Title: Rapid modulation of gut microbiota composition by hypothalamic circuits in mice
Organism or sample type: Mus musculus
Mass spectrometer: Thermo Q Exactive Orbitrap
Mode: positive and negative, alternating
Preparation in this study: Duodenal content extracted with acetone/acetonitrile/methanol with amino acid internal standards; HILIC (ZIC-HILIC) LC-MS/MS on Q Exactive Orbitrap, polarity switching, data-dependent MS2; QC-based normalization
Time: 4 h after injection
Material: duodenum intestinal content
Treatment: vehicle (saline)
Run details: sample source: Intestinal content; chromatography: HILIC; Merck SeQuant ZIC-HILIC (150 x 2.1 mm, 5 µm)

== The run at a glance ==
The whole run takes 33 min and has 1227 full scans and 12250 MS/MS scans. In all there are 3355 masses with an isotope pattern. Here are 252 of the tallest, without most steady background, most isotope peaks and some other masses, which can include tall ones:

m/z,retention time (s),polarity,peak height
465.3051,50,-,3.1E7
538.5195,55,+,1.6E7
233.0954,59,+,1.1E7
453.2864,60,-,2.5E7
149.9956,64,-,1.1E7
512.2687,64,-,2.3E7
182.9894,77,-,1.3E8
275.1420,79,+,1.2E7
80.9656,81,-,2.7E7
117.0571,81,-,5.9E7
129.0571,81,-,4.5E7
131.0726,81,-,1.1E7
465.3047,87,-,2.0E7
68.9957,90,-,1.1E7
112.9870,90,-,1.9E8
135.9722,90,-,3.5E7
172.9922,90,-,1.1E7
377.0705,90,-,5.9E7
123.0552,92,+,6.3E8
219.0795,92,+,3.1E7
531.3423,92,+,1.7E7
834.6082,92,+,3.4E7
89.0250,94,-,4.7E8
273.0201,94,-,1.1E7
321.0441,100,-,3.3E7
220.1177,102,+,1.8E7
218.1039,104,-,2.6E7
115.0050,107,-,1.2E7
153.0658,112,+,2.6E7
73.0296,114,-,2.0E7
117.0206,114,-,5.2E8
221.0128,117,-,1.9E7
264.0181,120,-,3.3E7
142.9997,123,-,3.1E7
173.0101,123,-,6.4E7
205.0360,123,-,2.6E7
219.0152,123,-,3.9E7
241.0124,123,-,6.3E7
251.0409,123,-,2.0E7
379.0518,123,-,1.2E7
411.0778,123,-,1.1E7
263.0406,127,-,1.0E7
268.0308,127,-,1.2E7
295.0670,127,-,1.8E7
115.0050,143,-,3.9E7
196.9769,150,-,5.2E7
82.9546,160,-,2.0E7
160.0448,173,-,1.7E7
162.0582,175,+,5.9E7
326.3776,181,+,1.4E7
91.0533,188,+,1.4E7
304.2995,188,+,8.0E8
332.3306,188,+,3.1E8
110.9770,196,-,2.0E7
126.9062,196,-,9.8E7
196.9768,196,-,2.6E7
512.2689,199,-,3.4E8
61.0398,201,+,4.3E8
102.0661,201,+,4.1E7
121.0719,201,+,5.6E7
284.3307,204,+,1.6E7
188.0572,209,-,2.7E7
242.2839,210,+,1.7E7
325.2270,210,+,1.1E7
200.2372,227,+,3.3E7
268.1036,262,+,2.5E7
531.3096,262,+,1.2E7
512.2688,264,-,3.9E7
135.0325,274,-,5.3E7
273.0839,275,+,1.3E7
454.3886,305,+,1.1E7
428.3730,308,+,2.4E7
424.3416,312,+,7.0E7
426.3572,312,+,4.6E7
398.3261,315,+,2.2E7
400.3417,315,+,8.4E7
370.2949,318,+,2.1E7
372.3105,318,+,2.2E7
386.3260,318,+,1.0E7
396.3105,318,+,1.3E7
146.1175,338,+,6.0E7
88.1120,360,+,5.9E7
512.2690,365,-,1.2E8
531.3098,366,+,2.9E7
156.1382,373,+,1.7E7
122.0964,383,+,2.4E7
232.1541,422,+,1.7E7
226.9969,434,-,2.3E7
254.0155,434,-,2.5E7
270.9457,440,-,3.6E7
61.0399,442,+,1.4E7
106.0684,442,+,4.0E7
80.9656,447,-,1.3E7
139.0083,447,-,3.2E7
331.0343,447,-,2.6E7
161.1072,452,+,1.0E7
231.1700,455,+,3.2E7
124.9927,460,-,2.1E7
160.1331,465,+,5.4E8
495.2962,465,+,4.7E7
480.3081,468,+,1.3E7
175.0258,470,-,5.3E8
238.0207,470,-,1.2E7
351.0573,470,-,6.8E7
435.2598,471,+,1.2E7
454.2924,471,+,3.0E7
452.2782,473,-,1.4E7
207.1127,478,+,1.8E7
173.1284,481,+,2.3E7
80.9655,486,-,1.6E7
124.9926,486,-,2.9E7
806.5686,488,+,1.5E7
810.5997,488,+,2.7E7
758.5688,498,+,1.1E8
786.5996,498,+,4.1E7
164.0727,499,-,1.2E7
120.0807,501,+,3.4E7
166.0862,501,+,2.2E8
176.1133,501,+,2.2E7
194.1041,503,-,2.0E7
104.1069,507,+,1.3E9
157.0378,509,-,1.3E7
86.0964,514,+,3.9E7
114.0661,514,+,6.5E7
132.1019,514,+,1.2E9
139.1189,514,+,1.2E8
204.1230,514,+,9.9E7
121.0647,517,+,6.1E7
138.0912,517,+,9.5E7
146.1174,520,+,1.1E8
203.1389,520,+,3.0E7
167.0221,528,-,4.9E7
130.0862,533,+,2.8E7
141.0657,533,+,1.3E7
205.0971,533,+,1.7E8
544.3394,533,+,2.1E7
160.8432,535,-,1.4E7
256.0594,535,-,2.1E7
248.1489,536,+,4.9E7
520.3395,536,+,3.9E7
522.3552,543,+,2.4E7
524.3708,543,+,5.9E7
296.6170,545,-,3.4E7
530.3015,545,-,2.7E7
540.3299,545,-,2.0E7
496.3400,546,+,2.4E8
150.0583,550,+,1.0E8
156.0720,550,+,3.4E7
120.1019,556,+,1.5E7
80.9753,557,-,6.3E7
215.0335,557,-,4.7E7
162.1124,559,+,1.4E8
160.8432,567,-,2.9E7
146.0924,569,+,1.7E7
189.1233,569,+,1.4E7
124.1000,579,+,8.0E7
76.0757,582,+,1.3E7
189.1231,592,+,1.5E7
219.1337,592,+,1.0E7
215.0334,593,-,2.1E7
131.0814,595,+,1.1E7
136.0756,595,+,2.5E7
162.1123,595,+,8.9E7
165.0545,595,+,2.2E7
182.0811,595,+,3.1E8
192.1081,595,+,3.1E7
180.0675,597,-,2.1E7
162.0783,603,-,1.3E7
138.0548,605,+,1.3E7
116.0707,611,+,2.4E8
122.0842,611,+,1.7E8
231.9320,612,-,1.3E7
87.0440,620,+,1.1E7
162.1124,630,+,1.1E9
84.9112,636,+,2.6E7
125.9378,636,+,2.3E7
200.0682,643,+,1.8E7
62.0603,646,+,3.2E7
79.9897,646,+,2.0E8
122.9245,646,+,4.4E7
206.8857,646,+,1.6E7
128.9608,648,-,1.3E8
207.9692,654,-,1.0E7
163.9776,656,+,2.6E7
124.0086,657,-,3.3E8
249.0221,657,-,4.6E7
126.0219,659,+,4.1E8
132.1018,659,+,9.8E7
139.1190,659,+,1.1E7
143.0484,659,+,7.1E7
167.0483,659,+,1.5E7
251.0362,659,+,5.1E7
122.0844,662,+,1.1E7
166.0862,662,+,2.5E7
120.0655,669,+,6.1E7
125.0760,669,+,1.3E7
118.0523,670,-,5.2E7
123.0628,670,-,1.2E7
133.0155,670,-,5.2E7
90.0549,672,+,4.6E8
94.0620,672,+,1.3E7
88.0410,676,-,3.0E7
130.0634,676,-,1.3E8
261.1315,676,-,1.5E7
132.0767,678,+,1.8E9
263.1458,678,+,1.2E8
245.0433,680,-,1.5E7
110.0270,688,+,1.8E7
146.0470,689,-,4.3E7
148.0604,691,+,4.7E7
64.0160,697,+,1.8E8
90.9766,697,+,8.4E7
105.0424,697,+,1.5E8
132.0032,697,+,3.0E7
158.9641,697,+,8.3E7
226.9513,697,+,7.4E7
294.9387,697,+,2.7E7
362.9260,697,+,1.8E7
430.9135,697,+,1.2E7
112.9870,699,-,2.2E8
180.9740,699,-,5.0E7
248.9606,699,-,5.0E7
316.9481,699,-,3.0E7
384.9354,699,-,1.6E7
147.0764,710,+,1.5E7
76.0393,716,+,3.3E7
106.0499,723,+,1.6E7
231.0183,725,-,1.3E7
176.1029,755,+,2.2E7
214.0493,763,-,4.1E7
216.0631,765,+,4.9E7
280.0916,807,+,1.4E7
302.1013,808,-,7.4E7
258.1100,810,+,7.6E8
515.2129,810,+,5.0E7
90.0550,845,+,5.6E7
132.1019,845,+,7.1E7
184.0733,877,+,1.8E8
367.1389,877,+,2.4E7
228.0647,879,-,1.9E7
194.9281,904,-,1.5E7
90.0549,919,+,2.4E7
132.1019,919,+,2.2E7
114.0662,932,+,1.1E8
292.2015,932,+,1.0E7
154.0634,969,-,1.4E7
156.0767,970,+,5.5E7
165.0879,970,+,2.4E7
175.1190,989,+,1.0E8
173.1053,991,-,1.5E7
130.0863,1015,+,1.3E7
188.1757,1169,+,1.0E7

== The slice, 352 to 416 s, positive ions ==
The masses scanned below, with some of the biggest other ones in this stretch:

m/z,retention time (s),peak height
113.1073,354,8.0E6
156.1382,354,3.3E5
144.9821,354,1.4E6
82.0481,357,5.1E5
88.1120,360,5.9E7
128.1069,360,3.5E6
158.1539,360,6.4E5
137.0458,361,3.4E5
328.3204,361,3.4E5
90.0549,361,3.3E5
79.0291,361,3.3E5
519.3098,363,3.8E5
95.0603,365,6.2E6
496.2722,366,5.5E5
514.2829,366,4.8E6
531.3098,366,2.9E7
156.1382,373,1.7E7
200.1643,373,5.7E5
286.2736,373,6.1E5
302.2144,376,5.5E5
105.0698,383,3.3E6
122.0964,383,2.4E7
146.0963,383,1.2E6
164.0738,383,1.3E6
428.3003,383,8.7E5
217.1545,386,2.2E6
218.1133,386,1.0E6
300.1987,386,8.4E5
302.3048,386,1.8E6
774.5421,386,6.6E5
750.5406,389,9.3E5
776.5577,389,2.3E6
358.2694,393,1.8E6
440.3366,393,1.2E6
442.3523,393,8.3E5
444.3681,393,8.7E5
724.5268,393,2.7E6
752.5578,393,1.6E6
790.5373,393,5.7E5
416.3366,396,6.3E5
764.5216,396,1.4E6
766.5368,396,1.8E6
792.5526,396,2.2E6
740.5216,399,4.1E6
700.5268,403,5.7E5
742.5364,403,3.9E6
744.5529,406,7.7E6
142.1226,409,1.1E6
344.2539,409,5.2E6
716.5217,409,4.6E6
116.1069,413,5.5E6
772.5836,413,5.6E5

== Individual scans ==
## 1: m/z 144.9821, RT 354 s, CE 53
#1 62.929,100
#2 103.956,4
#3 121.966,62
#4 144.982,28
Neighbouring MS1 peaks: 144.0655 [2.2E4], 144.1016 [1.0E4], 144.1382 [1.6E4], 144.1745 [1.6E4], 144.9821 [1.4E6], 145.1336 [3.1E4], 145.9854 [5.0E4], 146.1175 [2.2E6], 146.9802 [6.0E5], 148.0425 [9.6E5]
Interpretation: Reads as inorganic or metal-containing ion.

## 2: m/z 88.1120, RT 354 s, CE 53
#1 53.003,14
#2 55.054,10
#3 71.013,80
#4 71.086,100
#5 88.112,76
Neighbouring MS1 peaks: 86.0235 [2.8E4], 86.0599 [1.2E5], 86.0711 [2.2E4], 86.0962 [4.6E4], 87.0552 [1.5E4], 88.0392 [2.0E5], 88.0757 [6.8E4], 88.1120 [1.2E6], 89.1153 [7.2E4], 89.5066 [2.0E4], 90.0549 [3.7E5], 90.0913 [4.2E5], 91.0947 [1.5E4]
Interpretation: The ion is C5H14N+. A better scan would help confirm this.

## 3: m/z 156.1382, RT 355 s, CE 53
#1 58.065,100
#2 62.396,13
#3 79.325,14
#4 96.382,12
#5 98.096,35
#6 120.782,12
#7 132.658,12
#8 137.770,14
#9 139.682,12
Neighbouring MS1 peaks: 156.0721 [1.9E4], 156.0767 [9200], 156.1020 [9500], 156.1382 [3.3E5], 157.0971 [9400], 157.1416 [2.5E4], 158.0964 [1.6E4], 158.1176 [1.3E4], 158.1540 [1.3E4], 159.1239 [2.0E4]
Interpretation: The ion is C9H18NO+.
Annotated peaks:
  m/z 58.065 C3H8N+
  m/z 98.096 C6H12N+

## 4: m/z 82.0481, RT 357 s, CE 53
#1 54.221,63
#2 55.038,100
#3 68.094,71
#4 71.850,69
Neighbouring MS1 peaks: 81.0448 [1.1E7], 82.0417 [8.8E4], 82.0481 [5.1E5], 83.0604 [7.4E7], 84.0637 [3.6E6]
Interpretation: The ion is C4H5N2+. What was isolated is the M+1 isotope of that ion.

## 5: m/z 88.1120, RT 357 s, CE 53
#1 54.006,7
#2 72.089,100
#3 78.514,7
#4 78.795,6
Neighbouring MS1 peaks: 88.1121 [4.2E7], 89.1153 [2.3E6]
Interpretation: The ion is C5H14N+. Some main peaks are unassigned, so the spectrum may be mixed.

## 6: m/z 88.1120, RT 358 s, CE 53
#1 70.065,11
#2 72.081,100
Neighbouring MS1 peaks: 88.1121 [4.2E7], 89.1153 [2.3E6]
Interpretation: The ion is C5H14N+. Likely class: Organonitrogen compounds.
Candidates for C5H13N [M+H]+, with the chance of each:
  N,N-Dimethylisopropylamine, CC(C)N(C)C: 10%
  N,N-dimethylpropan-1-amine, CCCN(C)C: 5%
  something else: 85%
Annotated peaks:
  m/z 72.081 C4H10N+

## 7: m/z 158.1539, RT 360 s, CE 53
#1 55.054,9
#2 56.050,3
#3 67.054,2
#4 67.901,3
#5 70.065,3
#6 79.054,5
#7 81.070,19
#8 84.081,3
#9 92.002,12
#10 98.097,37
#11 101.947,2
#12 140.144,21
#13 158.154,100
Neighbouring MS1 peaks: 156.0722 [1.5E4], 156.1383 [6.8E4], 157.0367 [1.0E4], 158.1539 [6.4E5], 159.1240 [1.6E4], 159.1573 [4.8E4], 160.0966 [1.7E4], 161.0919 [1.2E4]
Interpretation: Tentatively Pinidinol, CC(O)CC1CCCC(C)N1 (C9H19NO, [M+H]+). Likely class: Piperidines.
Candidates for C9H19NO [M+H]+, with the chance of each:
  Pinidinol, CC(O)CC1CCCC(C)N1: 68%
  1-(azepan-2-yl)propan-2-ol, CC(O)CC1CCCCCN1: 4%
  1-[(2R,6R)-6-methylpiperidin-2-yl]propan-1-ol, CCC(O)C1CCCC(C)N1: 4%
  something else: 24%
Annotated peaks:
  m/z 55.054 C4H7+
  m/z 56.050 C3H6N+
  m/z 67.054 C5H7+
  m/z 70.065 C4H8N+
  m/z 79.054 C6H7+
  m/z 81.070 C6H9+
  m/z 84.081 C5H10N+
  m/z 98.097 C6H12N+
  m/z 140.144 C9H18N+
  m/z 158.154 precursor

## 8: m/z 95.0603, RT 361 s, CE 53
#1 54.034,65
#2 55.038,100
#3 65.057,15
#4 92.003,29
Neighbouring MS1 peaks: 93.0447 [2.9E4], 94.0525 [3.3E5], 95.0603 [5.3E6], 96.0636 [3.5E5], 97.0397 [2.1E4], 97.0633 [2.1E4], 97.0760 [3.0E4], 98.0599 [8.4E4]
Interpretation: The ion is C5H7N2+. Some main peaks are unassigned, so the spectrum may be mixed.

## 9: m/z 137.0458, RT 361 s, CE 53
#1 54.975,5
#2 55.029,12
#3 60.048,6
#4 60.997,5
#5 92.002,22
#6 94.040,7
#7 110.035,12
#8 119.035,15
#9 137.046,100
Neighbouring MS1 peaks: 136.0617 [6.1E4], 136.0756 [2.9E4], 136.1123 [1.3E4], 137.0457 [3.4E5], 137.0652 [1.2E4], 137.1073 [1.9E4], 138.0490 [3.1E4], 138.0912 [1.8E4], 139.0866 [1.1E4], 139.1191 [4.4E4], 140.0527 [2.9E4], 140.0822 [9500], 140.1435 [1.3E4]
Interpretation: The ion is C5H5N4O+.
Annotated peaks:
  m/z 55.029 C2H3N2+
  m/z 94.040 C4H4N3+
  m/z 110.035 C4H4N3O+
  m/z 119.035 C5H3N4+
  m/z 137.046 precursor

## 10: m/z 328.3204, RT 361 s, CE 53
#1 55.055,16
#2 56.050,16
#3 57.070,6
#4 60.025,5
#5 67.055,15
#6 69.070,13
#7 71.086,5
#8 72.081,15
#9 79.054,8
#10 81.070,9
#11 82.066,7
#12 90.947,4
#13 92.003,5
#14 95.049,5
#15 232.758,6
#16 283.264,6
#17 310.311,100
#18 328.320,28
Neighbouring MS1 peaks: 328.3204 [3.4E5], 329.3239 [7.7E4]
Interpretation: Likely formula C20H41NO2 ([M+H]+, ion C20H42NO2+). A better scan would help confirm this.
Annotated peaks:
  m/z 55.055 C4H7+
  m/z 56.050 C3H6N+
  m/z 57.070 C4H9+
  m/z 67.055 C5H7+
  m/z 69.070 C5H9+
  m/z 71.086 C5H11+
  m/z 72.081 C4H10N+
  m/z 79.054 C6H7+
  m/z 81.070 C6H9+
  m/z 82.066 C5H8N+
  m/z 95.049 C6H7O+
  m/z 283.264 C18H35O2+
  m/z 310.311 C20H40NO+
  m/z 328.320 precursor

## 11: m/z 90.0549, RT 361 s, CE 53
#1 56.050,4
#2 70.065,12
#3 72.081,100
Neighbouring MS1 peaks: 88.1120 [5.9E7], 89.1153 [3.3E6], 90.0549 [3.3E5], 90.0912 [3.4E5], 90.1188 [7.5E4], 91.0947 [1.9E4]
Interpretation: Tentative composition C3H8NO2+. Some main peaks are unassigned, so the spectrum may be mixed. The spectrum may be mixed.

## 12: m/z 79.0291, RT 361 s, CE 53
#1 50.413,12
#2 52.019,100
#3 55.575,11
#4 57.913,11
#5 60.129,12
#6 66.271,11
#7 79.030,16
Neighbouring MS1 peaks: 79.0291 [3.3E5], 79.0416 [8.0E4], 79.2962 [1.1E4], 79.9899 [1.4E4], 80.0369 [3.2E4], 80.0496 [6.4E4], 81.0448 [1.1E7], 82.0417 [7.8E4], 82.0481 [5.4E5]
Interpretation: Likely formula C4H2N2 ([M+H]+, ion C4H3N2+). A better scan would help confirm this.
Annotated peaks:
  m/z 52.019 C3H2N+
  m/z 79.030 precursor

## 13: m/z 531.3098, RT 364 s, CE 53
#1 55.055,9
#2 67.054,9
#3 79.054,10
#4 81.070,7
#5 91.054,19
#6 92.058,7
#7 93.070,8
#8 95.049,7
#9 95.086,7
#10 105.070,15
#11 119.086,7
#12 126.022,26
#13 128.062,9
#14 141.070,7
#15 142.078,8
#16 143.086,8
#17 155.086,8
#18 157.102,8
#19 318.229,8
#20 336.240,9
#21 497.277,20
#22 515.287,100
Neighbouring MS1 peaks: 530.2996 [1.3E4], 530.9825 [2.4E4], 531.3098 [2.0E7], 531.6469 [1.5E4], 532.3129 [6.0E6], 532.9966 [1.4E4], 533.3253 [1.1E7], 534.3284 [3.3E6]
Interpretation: Tentative composition C26H47N2O7S+. Another ion of the same compound would help confirm this.

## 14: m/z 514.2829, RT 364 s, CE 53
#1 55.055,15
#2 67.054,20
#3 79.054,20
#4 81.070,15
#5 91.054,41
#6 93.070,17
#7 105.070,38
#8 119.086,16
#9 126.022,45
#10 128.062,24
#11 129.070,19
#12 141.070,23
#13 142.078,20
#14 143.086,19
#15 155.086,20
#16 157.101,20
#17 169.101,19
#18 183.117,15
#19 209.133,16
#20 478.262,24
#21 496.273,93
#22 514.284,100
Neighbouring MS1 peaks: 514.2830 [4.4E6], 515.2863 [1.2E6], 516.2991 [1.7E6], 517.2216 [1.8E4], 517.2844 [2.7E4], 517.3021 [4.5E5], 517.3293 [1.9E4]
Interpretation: Appears at about the same time as scan 13, and together they fit one molecule, C26H43NO7S, as [M+NH4]+ there and [M+H]+ here. That would make the ion C26H44NO7S+.
Annotated peaks:
  m/z 55.055 C4H7+
  m/z 67.054 C5H7+
  m/z 79.054 C6H7+
  m/z 81.070 C6H9+
  m/z 91.054 C7H7+
  m/z 93.070 C7H9+
  m/z 105.070 C8H9+
  m/z 119.086 C9H11+
  m/z 126.022 C2H8NO3S+
  m/z 128.062 C10H8+•
  m/z 129.070 C10H9+
  m/z 141.070 C11H9+
  m/z 142.078 C11H10+•
  m/z 143.086 C11H11+
  m/z 155.086 C12H11+
  m/z 157.101 C12H13+
  m/z 169.101 C13H13+
  m/z 183.117 C14H15+
  m/z 209.133 C16H17+
  m/z 478.262 C26H40NO5S+
  m/z 496.273 C26H42NO6S+
  m/z 514.284 precursor

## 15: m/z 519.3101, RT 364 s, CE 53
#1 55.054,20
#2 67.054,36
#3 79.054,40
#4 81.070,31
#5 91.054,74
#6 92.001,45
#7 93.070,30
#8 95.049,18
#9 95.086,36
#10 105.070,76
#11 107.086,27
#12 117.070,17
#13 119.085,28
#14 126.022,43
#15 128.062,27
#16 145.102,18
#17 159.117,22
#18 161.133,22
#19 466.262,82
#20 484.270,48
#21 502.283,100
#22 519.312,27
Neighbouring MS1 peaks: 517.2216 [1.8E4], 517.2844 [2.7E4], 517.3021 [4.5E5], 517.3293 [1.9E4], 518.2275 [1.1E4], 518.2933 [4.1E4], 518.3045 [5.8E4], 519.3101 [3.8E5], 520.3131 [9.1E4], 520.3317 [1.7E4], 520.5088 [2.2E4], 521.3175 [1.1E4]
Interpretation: Likely formula C25H43NO7S ([M+NH4]+, ion C25H47N2O7S+).
Annotated peaks:
  m/z 55.054 C4H7+
  m/z 67.054 C5H7+
  m/z 79.054 C6H7+
  m/z 81.070 C6H9+
  m/z 91.054 C7H7+
  m/z 92.001 C4N2O+•
  m/z 93.070 C7H9+
  m/z 95.049 C6H7O+
  m/z 95.086 C7H11+
  m/z 105.070 C8H9+
  m/z 107.086 C8H11+
  m/z 117.070 C9H9+
  m/z 119.085 C9H11+
  m/z 126.022 C2H8NO3S+
  m/z 128.062 C10H8+•
  m/z 145.102 C11H13+
  m/z 159.117 C12H15+
  m/z 161.133 C12H17+
  m/z 466.262 C25H40NO5S+
  m/z 502.283 C25H44NO7S+
  m/z 519.312 precursor

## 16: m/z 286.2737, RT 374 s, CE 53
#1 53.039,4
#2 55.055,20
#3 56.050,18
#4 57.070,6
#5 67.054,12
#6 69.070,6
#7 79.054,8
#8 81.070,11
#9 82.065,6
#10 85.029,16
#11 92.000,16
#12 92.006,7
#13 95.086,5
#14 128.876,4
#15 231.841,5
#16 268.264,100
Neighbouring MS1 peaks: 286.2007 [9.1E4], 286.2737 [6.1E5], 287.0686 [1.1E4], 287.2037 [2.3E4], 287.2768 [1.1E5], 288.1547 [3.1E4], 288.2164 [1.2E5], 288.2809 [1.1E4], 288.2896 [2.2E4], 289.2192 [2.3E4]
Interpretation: Likely formula C17H35NO2 ([M+H]+, ion C17H36NO2+).
Candidates for C17H35NO2 [M+H]+, with the chance of each:
  CCCCCCCCCCCC1CCC(O)C(CO)N1 (in silico): 10%
  something else: 90%
Annotated peaks:
  m/z 53.039 C4H5+
  m/z 55.055 C4H7+
  m/z 56.050 C3H6N+
  m/z 57.070 C4H9+
  m/z 67.054 C5H7+
  m/z 69.070 C5H9+
  m/z 79.054 C6H7+
  m/z 81.070 C6H9+
  m/z 82.065 C5H8N+
  m/z 85.029 C4H5O2+
  m/z 95.086 C7H11+
  m/z 268.264 C17H34NO+

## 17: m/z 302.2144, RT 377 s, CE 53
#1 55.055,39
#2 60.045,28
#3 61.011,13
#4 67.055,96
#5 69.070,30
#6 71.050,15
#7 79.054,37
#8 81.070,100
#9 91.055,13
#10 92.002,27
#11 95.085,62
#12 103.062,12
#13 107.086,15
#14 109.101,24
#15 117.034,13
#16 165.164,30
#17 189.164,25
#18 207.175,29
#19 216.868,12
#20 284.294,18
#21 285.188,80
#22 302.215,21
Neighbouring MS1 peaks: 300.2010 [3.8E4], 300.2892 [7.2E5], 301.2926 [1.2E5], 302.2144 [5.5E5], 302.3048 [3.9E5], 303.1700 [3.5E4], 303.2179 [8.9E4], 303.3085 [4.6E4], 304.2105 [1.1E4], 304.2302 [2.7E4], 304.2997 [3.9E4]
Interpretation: Tentative composition C16H32NO2S+.
Annotated peaks:
  m/z 55.055 C4H7+
  m/z 60.045 C2H6NO+
  m/z 61.011 C2H5S+
  m/z 67.055 C5H7+
  m/z 69.070 C5H9+
  m/z 71.050 C4H7O+
  m/z 79.054 C6H7+
  m/z 81.070 C6H9+
  m/z 91.055 C7H7+
  m/z 95.085 C7H11+
  m/z 107.086 C8H11+
  m/z 109.101 C8H13+
  m/z 165.164 C12H21+
  m/z 189.164 C14H21+
  m/z 207.175 C14H23O+
  m/z 285.188 C16H29O2S+
  m/z 302.215 precursor

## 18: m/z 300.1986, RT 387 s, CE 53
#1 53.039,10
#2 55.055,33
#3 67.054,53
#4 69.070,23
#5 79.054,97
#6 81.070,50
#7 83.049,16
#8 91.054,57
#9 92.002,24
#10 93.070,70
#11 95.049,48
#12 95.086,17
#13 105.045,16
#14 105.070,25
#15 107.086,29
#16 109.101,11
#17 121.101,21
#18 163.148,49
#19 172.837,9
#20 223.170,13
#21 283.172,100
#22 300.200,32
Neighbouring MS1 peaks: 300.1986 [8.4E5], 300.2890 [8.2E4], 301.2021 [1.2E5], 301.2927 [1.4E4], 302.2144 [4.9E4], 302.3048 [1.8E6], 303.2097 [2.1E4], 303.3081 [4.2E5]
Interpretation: The ion is C16H30NO2S+.
Annotated peaks:
  m/z 53.039 C4H5+
  m/z 55.055 C4H7+
  m/z 67.054 C5H7+
  m/z 69.070 C5H9+
  m/z 79.054 C6H7+
  m/z 81.070 C6H9+
  m/z 83.049 C5H7O+
  m/z 91.054 C7H7+
  m/z 93.070 C7H9+
  m/z 95.049 C6H7O+
  m/z 95.086 C7H11+
  m/z 105.070 C8H9+
  m/z 107.086 C8H11+
  m/z 109.101 C8H13+
  m/z 121.101 C9H13+
  m/z 163.148 C12H19+
  m/z 223.170 C14H23O2+
  m/z 283.172 C16H27O2S+
  m/z 300.200 precursor

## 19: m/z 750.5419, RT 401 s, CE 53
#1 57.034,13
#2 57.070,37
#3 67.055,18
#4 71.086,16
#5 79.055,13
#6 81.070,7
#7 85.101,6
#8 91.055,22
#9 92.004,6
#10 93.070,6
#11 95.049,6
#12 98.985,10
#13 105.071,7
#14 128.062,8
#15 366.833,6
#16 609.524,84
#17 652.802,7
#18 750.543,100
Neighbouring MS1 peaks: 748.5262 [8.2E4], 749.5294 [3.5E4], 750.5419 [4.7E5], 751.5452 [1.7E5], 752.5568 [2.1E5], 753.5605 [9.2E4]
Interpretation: The ion is C43H77NO7P+. Likely class: Glycerophospholipids.
Annotated peaks:
  m/z 57.034 C3H5O+
  m/z 57.070 C4H9+
  m/z 67.055 C5H7+
  m/z 71.086 C5H11+
  m/z 79.055 C6H7+
  m/z 81.070 C6H9+
  m/z 85.101 C6H13+
  m/z 91.055 C7H7+
  m/z 93.070 C7H9+
  m/z 95.049 C6H7O+
  m/z 98.985 H4O4P+
  m/z 105.071 C8H9+
  m/z 609.524 C41H69O3+
  m/z 750.543 precursor

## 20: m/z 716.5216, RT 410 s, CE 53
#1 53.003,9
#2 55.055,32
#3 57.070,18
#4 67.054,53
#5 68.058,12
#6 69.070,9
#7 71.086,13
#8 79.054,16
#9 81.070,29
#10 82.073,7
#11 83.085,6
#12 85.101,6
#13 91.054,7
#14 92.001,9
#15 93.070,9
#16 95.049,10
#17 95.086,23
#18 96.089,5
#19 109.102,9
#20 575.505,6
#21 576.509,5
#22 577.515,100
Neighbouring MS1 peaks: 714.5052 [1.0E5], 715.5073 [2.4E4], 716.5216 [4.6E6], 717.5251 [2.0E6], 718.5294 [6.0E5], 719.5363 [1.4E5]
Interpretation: Tentative composition C39H75NO8P+.
Annotated peaks:
  m/z 53.003 C3HO+
  m/z 55.055 C4H7+
  m/z 57.070 C4H9+
  m/z 67.054 C5H7+
  m/z 69.070 C5H9+
  m/z 71.086 C5H11+
  m/z 79.054 C6H7+
  m/z 81.070 C6H9+
  m/z 83.085 C6H11+
  m/z 85.101 C6H13+
  m/z 91.054 C7H7+
  m/z 93.070 C7H9+
  m/z 95.049 C6H7O+
  m/z 95.086 C7H11+
  m/z 109.102 C8H13+
  m/z 575.505 C37H67O4+

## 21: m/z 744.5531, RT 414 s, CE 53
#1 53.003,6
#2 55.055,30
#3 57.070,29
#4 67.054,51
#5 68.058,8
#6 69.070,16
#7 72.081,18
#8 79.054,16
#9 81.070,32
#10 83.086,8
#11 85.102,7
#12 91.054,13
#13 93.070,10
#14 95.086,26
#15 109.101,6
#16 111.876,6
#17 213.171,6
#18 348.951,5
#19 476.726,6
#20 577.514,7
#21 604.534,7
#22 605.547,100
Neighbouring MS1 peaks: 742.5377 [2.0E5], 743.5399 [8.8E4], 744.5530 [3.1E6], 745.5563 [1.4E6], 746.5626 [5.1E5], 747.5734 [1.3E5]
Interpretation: The ion is C41H79NO8P+. Likely class: Glycerophospholipids.
Annotated peaks:
  m/z 53.003 C3HO+
  m/z 55.055 C4H7+
  m/z 57.070 C4H9+
  m/z 67.054 C5H7+
  m/z 69.070 C5H9+
  m/z 72.081 C4H10N+
  m/z 79.054 C6H7+
  m/z 81.070 C6H9+
  m/z 83.086 C6H11+
  m/z 85.102 C6H13+
  m/z 91.054 C7H7+
  m/z 93.070 C7H9+
  m/z 95.086 C7H11+
  m/z 109.101 C8H13+

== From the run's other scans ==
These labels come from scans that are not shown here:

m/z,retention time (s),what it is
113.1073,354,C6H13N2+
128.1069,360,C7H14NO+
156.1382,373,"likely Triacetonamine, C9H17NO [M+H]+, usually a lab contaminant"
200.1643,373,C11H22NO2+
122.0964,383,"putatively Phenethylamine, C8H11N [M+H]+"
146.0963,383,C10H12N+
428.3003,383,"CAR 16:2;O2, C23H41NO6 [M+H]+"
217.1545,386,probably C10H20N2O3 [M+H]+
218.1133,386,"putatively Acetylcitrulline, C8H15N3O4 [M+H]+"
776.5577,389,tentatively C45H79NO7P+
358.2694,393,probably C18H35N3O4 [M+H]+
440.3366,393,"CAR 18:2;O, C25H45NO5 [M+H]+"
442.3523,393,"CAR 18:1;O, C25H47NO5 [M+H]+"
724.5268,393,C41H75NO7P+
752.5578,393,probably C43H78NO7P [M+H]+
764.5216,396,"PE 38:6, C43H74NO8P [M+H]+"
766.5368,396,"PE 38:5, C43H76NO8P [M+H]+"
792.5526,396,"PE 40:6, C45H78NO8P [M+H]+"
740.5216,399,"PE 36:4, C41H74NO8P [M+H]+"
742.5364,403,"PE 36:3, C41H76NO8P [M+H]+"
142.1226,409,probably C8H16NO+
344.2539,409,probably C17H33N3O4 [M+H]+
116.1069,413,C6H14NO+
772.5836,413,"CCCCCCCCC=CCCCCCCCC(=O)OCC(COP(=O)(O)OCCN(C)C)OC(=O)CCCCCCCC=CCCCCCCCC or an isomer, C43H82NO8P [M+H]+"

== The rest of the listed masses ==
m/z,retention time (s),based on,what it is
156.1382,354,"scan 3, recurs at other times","C9H18NO+ (perhaps background, or a peak's tail)"
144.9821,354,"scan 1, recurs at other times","probably an inorganic or metal-containing ion (perhaps background, or a peak's tail)"
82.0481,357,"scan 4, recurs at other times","perhaps an isotope peak of C4H5N2+ (perhaps background, or a peak's tail)"
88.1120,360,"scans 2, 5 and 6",probably C5H14N+
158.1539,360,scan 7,"tentatively Pinidinol, C9H19NO [M+H]+"
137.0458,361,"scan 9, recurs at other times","C5H5N4O+ (perhaps background, or a peak's tail)"
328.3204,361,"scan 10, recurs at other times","probably C20H41NO2 [M+H]+ (perhaps background, or a peak's tail)"
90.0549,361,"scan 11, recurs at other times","tentatively C3H8NO2+ (the spectrum may be mixed) (perhaps background, or a peak's tail)"
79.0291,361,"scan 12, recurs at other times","probably C4H2N2 [M+H]+ (perhaps background, or a peak's tail)"
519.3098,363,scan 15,probably C25H43NO7S [M+NH4]+
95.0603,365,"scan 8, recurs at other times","probably C5H7N2+ (the spectrum may be mixed) (perhaps background, or a peak's tail)"
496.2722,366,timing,probably [M+H-H2O]+ of the molecule that gives 531.3098 (tentatively C26H43NO7S)
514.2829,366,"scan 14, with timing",probably [M+H]+ of the molecule that gives 531.3098 (tentatively C26H43NO7S)
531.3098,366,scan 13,"tentatively C26H47N2O7S+, which with 514.2829 and 496.2722 fits [M+NH4]+ of C26H43NO7S"
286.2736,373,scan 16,probably C17H35NO2 [M+H]+
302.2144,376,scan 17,tentatively C16H32NO2S+
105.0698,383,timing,probably [M+H-NH3]+ of the molecule that gives 122.0964 (putatively Phenethylamine)
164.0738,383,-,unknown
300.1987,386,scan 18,C16H30NO2S+
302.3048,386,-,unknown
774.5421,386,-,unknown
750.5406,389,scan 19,C43H77NO7P+
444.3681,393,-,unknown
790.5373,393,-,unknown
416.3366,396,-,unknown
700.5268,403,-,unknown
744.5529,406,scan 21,C41H79NO8P+
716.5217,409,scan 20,tentatively C39H75NO8P+

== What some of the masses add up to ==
- At 366 s, 3 masses probably come from one molecule, C26H43NO7S: 531.3098 [M+NH4]+, 514.2829 [M+H]+ and 496.2722 [M+H-H2O]+.
- At 383 s, 2 masses probably come from one molecule, putatively Phenethylamine (C8H11N): 122.0964 [M+H]+ and 105.0698 [M+H-NH3]+.